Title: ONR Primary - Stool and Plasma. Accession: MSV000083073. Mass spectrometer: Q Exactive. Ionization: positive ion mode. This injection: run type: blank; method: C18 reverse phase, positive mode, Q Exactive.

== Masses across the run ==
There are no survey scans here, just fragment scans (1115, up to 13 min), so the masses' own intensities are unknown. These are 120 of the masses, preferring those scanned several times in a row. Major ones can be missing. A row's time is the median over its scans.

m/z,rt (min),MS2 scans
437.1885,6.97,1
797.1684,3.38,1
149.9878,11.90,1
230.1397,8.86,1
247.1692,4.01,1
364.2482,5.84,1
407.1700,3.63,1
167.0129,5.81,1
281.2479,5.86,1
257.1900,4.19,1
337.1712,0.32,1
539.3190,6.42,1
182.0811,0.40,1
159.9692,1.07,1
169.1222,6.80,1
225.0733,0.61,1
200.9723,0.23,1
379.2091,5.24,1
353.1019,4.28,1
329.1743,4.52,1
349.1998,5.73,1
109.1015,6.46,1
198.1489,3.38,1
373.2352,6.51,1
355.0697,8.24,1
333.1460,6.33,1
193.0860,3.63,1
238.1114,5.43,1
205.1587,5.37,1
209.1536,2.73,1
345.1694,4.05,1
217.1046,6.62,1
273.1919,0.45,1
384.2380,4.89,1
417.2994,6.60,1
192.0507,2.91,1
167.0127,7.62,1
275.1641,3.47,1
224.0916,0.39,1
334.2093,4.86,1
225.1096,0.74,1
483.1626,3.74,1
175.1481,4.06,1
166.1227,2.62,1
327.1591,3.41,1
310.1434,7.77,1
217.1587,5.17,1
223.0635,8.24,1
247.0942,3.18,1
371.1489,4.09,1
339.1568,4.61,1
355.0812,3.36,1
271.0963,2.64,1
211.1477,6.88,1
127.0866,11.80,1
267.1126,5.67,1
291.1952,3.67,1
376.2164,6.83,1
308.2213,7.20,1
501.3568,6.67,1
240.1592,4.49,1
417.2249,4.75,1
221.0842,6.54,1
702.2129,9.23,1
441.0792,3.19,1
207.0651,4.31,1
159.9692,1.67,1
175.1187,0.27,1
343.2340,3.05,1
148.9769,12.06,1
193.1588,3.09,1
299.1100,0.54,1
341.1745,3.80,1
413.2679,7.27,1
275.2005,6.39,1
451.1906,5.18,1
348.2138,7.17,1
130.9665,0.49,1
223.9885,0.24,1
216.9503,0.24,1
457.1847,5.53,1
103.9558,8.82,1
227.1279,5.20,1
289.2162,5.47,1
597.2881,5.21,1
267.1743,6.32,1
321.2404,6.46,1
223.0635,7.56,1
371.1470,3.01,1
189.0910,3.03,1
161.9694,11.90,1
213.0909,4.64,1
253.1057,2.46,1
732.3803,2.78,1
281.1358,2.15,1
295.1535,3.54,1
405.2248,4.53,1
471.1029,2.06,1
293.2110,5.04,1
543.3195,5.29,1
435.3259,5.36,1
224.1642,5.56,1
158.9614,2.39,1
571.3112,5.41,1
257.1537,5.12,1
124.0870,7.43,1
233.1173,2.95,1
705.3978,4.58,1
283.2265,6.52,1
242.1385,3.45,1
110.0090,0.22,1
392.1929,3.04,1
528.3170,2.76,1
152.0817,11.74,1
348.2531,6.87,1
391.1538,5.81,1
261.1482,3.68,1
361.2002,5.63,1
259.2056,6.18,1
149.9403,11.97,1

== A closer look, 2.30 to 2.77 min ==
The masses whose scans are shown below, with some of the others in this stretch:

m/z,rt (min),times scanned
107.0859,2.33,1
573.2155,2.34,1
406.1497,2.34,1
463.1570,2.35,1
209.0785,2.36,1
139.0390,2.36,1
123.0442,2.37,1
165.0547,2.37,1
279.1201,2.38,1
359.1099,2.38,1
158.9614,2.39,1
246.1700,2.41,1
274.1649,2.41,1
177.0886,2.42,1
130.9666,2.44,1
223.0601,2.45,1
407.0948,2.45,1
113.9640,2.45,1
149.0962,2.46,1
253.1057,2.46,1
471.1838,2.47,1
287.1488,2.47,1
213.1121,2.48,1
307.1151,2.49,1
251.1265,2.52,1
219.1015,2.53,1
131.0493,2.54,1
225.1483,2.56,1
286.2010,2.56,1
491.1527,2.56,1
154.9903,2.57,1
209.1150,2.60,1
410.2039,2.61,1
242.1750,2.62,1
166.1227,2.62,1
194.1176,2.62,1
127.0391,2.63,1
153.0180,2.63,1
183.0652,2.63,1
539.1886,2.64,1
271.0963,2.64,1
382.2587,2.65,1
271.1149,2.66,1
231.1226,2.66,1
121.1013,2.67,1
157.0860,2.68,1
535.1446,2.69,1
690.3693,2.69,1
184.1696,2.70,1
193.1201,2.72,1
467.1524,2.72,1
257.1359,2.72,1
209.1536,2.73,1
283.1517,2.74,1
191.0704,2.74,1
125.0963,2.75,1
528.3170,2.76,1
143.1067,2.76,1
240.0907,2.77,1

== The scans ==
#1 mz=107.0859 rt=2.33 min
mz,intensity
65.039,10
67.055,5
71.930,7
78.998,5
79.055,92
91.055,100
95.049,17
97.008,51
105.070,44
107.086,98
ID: The ion is C8H11+.
Peak assignments: 65.039 = C5H5+ (C3H6 lost); 67.055 = C5H7+ (C3H4 lost); 79.055 = C6H7+ (C2H4 lost); 91.055 = C7H7+ (CH4 lost); 107.086 = C8H11+ precursor
Ranked candidates for C8H12O [M+H-H2O]+: 2,5-dimethylcyclohexa-2,4-dien-1-ol, CC1=CC=C(C)C(O)C1, p=7%; 1,5-dimethylcyclohexa-2,4-dien-1-ol, CC1=CC=CC(C)(O)C1, p=6%; 1,4-dimethylcyclohexa-2,4-dien-1-ol, CC1=CCC(C)(O)C=C1, p=5%; other, p=82%

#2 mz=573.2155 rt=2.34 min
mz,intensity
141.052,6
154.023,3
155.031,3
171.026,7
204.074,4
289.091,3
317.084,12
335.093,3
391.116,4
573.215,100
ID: Not annotated.

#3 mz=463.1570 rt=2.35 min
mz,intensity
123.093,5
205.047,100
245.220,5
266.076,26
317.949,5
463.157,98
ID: Ion formula probably C21H28NaO10+.
Peak assignments: 205.047 = C9H10NaO4+; 266.076 = C11H15NaO6+•; 463.157 = C21H28NaO10+ precursor

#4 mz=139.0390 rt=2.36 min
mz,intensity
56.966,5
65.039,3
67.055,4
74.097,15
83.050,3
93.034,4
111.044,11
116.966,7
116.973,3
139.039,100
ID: The ion is C7H7O3+.

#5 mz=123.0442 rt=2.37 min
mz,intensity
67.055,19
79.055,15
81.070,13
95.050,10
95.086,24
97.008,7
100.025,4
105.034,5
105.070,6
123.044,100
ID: C7H7O2+; most likely C7H6O2 as [M+H]+. No structure assigned.

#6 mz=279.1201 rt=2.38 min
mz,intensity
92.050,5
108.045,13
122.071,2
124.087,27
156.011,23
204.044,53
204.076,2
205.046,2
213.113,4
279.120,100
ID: The ion is C13H20NaO5+. This ion alone may not settle the call.

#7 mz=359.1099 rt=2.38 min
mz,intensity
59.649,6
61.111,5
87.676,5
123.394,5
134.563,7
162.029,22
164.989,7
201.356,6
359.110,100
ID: Ion formula probably C17H20NaO7+. This scan alone may not settle the call.

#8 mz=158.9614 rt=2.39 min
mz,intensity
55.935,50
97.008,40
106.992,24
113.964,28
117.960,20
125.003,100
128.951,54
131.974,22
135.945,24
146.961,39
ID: Likely salt cluster ion.

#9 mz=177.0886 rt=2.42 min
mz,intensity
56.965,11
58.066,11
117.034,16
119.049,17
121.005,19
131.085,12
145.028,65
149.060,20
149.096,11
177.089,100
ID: Ion formula probably C9H14NaO2+. This ion alone may not settle the call.

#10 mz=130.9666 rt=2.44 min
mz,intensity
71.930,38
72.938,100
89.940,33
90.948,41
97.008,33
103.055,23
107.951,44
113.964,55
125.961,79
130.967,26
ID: Likely inorganic or metal-containing ion.

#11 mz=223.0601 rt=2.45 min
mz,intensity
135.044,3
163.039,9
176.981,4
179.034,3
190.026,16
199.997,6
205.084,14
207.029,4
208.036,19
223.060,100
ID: [M+H]+ of C11H10O5; a weak lead is Fraxidin, COc1cc2ccc(=O)oc2c(O)c1OC or something close to it. Likely class: Coumarins and derivatives.
Peak assignments: 135.044 = C8H7O2+ (C3H4O3 lost); 163.039 = C9H7O3+ (C2H4O2 lost); 179.034 = C9H7O4+ (C2H4O lost); 190.026 = C10H6O4+•; 207.029 = C10H7O5+ (CH4 lost); 208.036 = C10H8O5+•; 223.060 = C11H11O5+ precursor
Ranked candidates for C11H10O5 [M+H]+: Fraxidin, COc1cc2ccc(=O)oc2c(O)c1OC, p=15%; Isofraxidin, COc1cc2ccc(=O)oc2c(OC)c1O, p=7%; 6-hydroxy-7,8-dimethoxycoumarin, COc1c(O)cc2ccc(=O)oc2c1OC, p=5%; other, p=73%

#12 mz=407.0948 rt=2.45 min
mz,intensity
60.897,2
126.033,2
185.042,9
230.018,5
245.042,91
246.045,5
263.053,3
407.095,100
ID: Likely Calycanthoside, COc1cc2ccc(=O)oc2c(OC)c1OC1OC(CO)C(O)C(O)C1O or a close isomer (C17H20O10, [M+Na]+).
Peak assignments: 185.042 = C6H10NaO5+; 245.042 = C11H10NaO5+ (C6H10O5 lost); 407.095 = C17H20NaO10+ precursor
Ranked candidates for C17H20O10 [M+Na]+: Calycanthoside, COc1cc2ccc(=O)oc2c(OC)c1OC1OC(CO)C(O)C(O)C1O, p=17%; Tomenin, COc1cc2oc(=O)ccc2c(OC2OC(CO)C(O)C(O)C2O)c1OC, p=4%; COc1cc2ccc(=O)oc2c(OC2OC(CO)C(O)C(O)C2O)c1OC, p=3%; Mandshurin, COc1cc2oc(=O)ccc2c(OC)c1OC1OC(CO)C(O)C(O)C1O, p=3%; other, p=73%

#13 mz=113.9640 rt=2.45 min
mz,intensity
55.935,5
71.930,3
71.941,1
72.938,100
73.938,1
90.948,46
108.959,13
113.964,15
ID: Reads as iron adduct ion (FeC2H4NO+).

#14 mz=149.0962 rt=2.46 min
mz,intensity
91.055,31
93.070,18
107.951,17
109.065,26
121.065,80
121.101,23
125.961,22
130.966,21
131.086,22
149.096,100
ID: The ion is C10H13O+.
Peak assignments: 91.055 = C7H7+ (C3H6O lost); 93.070 = C7H9+ (C3H4O lost); 109.065 = C7H9O+ (C3H4 lost); 121.065 = C8H9O+ (C2H4 lost); 121.101 = C9H13+ (CO lost); 131.086 = C10H11+ (H2O lost); 149.096 = C10H13O+ precursor

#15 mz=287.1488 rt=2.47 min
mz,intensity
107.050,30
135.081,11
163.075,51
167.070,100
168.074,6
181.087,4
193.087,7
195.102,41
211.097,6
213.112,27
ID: [M+H]+ of C14H22O6; best candidate, uncertain: COc1cc(CCCO)cc(OC)c1OC(CO)CO. Likely class: Benzene and substituted derivatives.
Peak assignments: 107.050 = C7H7O+ (C7H16O5 lost); 135.081 = C9H11O+ (C5H12O5 lost); 167.070 = C9H11O3+ (C5H12O3 lost); 181.087 = C10H13O3+ (C4H10O3 lost); 193.087 = C11H13O3+; 195.102 = C11H15O3+ (C3H8O3 lost); 211.097 = C11H15O4+ (C3H8O2 lost); 213.112 = C11H17O4+ (C3H6O2 lost)
Ranked candidates for C14H22O6 [M+H]+: COc1cc(CCCO)cc(OC)c1OC(CO)CO, p=67%; other, p=33%

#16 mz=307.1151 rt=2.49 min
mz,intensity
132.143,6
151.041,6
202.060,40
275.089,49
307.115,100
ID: Ion formula probably C14H20NaO6+.
Peak assignments: 202.060 = C10H11NaO3+•; 275.089 = C13H16NaO5+ (CH4O lost); 307.115 = C14H20NaO6+ precursor

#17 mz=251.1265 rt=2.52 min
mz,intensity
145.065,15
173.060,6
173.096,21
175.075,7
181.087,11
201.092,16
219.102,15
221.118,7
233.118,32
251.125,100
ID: Neutral losses: H2O to 233.118, CH4O to 219.102.

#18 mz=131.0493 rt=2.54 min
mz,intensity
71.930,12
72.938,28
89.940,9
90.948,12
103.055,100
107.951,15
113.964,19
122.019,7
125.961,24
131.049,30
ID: The ion is C9H7O+. This scan alone may not settle the call.

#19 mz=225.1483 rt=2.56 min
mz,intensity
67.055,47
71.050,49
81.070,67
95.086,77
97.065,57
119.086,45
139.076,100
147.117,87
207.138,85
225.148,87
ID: C13H21O3+; most likely C13H20O3 as [M+H]+. No structure assigned.
Peak assignments: 67.055 = C5H7+ (C8H14O3 lost); 71.050 = C4H7O+ (C9H14O2 lost); 81.070 = C6H9+ (C7H12O3 lost); 95.086 = C7H11+ (C6H10O3 lost); 97.065 = C6H9O+ (C7H12O2 lost); 119.086 = C9H11+ (C4H10O3 lost); 139.076 = C8H11O2+ (C5H10O lost); 147.117 = C11H15+ (C2H6O3 lost); 207.138 = C13H19O2+ (H2O lost); 225.148 = C13H21O3+ precursor
Ranked candidates for C13H20O3 [M+H]+: Furfuryl octanoate, CCCCCCCC(=O)OCc1ccco1, p=34%; other, p=66%

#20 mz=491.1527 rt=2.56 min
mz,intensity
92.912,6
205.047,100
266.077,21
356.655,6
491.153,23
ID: Ion formula probably C22H28NaO11+.
Peak assignments: 205.047 = C9H10NaO4+; 266.077 = C11H15NaO6+•; 491.153 = C22H28NaO11+ precursor

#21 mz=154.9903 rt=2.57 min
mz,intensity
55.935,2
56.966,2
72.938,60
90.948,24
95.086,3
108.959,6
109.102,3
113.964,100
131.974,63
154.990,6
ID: Likely inorganic or metal-containing ion.

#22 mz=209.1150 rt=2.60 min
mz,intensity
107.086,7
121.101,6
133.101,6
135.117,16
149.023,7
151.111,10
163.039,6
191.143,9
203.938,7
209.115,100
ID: Ion formula probably C10H18NaO3+. This spectrum alone may not be enough to confirm it.
Peak assignments: 107.086 = C8H11+; 121.101 = C9H13+; 133.101 = C10H13+; 135.117 = C10H15+; 151.111 = C10H15O+; 209.115 = C10H18NaO3+ precursor

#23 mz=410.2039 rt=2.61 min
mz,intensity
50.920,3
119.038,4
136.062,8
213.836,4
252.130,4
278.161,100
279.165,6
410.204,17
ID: Neutral losses: C5H8O4 to 278.161. By mass alone: 136.062 C5H6N5+.

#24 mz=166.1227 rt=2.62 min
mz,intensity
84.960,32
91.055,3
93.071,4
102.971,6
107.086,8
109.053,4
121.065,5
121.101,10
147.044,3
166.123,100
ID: The ion is C10H16NO+.

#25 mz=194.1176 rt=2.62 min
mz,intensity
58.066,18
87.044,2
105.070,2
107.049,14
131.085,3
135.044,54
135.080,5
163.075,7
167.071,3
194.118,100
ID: [M]+ of C11H16NO2; best candidate, uncertain: (4-carboxyphenyl)methyl-trimethylazanium, C[N+](C)(C)Cc1ccc(C(=O)O)cc1.
Peak assignments: 58.066 = C3H8N+ (C8H8O2 lost); 87.044 = C4H7O2+ (C7H9N lost); 105.070 = C8H9+ (C3H7NO2 lost); 107.049 = C7H7O+ (C4H9NO lost); 131.085 = C10H11+ (CH5NO2 lost); 135.044 = C8H7O2+ (C3H9N lost); 135.080 = C9H11O+ (C2H5NO lost); 163.075 = C10H11O2+ (CH5N lost); 194.118 = C11H16NO2+ precursor
Ranked candidates for C11H16NO2 [M]+: (4-carboxyphenyl)methyl-trimethylazanium, C[N+](C)(C)Cc1ccc(C(=O)O)cc1, p=55%; (3-carboxyphenyl)methyl-trimethylazanium, C[N+](C)(C)Cc1cccc(C(=O)O)c1, p=6%; other, p=39%

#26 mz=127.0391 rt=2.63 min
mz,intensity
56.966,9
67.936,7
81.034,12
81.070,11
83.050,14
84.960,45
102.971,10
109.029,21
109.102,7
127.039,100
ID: The ion is C6H7O3+. This scan alone may not settle the call.

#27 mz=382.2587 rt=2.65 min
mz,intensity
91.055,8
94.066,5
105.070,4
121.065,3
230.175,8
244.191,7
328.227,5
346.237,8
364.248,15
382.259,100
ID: The ion is C21H36NO5+.
Peak assignments: 91.055 = C7H7+; 94.066 = C6H8N+; 105.070 = C8H9+; 121.065 = C8H9O+; 230.175 = C12H24NO3+ (C9H12O2 lost); 244.191 = C13H26NO3+ (C8H10O2 lost); 346.237 = C21H32NO3+ (2 H2O lost); 364.248 = C21H34NO4+ (H2O lost); 382.259 = C21H36NO5+ precursor

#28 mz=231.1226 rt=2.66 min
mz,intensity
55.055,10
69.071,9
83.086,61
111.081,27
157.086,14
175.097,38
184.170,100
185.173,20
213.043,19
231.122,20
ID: The ion is C11H19O5+.
Peak assignments: 55.055 = C4H7+ (C7H12O5 lost); 69.071 = C5H9+ (C6H10O5 lost); 83.086 = C6H11+ (C5H8O5 lost); 111.081 = C7H11O+ (C4H8O4 lost); 157.086 = C8H13O3+ (C3H6O2 lost); 175.097 = C8H15O4+ (C3H4O lost); 231.122 = C11H19O5+ precursor
Ranked candidates for C11H18O5 [M+H]+: 8-(oxiran-2-ylmethoxy)-8-oxooctanoic acid, O=C(O)CCCCCCC(=O)OCC1CO1, p=26%; other, p=74%

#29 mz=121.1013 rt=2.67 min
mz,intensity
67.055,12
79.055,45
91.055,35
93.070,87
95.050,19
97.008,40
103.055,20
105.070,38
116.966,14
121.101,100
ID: The ion is C9H13+. Likely class: Benzene and substituted derivatives.
Peak assignments: 67.055 = C5H7+ (C4H6 lost); 79.055 = C6H7+ (C3H6 lost); 91.055 = C7H7+ (C2H6 lost); 93.070 = C7H9+ (C2H4 lost); 105.070 = C8H9+ (CH4 lost); 121.101 = C9H13+ precursor

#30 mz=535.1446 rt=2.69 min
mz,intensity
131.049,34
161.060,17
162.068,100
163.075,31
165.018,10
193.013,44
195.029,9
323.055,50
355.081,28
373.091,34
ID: C25H27O13+; most likely C25H26O13 as [M+H]+. No structure assigned. Likely class: Coumarinolignans.
Peak assignments: 131.049 = C9H7O+; 161.060 = C10H9O2+; 162.068 = C10H10O2+•; 163.075 = C10H11O2+; 165.018 = C8H5O4+; 193.013 = C9H5O5+; 195.029 = C9H7O5+; 323.055 = C18H11O6+; 355.081 = C19H15O7+ (C6H12O6 lost); 373.091 = C19H17O8+ (C6H10O5 lost)

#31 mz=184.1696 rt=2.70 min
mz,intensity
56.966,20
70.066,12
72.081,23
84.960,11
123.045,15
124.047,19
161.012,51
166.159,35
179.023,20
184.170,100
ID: C11H22NO+; most likely C11H21NO as [M+H]+. No structure assigned.

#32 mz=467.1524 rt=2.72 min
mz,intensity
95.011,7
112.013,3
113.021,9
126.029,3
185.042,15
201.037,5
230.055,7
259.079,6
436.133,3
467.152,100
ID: C20H28NaO11+; most likely C20H28O11 as [M+Na]+. No structure assigned.
Peak assignments: 95.011 = C3H4NaO2+; 113.021 = C3H6NaO3+; 185.042 = C6H10NaO5+; 201.037 = C6H10NaO6+; 230.055 = C11H11NaO4+•; 259.079 = C9H16NaO7+; 467.152 = C20H28NaO11+ precursor
Ranked candidates for C20H28O11 [M+Na]+: COC(=O)C=Cc1ccc(OC(CO)COC2OC(CO)C(O)C(O)C2O)c(OC)c1 (in silico), p=11%; other, p=89%

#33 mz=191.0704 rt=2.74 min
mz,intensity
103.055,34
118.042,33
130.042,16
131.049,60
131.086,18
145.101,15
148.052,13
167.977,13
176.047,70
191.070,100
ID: The ion is C11H11O3+.
Peak assignments: 103.055 = C8H7+ (C3H4O3 lost); 118.042 = C8H6O+•; 130.042 = C9H6O+•; 131.049 = C9H7O+ (C2H4O2 lost); 148.052 = C9H8O2+•; 176.047 = C10H8O3+•; 191.070 = C11H11O3+ precursor

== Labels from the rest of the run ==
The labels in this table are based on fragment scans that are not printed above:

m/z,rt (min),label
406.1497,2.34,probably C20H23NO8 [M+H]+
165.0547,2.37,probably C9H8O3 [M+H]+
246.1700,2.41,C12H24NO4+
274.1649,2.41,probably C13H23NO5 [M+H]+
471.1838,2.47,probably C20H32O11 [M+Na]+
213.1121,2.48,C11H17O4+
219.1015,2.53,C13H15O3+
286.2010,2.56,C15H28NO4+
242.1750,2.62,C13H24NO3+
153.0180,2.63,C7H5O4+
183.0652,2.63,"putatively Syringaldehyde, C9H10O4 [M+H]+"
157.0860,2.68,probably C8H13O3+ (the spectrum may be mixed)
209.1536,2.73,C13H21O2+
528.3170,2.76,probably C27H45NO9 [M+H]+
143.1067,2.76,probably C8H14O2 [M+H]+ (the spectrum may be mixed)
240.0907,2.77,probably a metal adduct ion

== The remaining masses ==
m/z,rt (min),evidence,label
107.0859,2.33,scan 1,C8H11+
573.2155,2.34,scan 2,unknown
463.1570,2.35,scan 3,tentatively C21H28NaO10+
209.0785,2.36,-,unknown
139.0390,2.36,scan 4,probably C7H7O3+
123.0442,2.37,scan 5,probably C7H6O2 [M+H]+
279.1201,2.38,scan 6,probably C13H20NaO5+
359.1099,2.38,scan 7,tentatively C17H20NaO7+
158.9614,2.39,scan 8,probably a salt cluster ion
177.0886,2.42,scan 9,tentatively C9H14NaO2+
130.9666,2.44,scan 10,probably an inorganic or metal-containing ion
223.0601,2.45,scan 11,"tentatively Fraxidin or an isomer, C11H10O5 [M+H]+"
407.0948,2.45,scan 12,"likely Calycanthoside or an isomer, C17H20O10 [M+Na]+"
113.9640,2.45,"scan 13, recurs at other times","probably an iron adduct ion (perhaps background, or a peak's tail)"
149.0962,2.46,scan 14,C10H13O+
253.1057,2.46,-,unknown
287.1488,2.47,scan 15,"tentatively COc1cc(CCCO)cc(OC)c1OC(CO)CO, C14H22O6 [M+H]+"
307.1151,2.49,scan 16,tentatively C14H20NaO6+
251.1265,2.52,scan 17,unknown
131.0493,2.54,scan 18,probably C9H7O+
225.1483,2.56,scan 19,probably C13H20O3 [M+H]+
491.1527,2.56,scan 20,tentatively C22H28NaO11+
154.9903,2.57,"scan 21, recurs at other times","probably an inorganic or metal-containing ion (perhaps background, or a peak's tail)"
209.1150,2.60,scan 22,tentatively C10H18NaO3+
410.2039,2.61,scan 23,unknown
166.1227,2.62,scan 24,probably C10H16NO+
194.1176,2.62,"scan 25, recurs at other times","tentatively (4-carboxyphenyl)methyl-trimethylazanium, C11H16NO2 [M]+, usually a lab contaminant (perhaps background, or a peak's tail)"
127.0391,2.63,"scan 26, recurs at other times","probably C6H7O3+ (perhaps background, or a peak's tail)"
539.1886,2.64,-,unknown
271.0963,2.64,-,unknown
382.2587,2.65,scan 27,C21H36NO5+
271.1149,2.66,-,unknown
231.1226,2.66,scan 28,C11H19O5+
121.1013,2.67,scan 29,C9H13+
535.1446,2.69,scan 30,probably C25H26O13 [M+H]+
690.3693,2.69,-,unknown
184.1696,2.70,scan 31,probably C11H21NO [M+H]+
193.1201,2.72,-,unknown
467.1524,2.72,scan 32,probably C20H28O11 [M+Na]+
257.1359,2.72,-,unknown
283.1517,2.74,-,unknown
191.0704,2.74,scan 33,C11H11O3+
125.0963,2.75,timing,probably [M+H-H2O]+ of the molecule that gives 143.1067 (C8H14O2)

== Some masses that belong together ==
- At 2.76 min, 2 masses probably come from one molecule, C8H14O2: 143.1067 [M+H]+ and 125.0963 [M+H-H2O]+.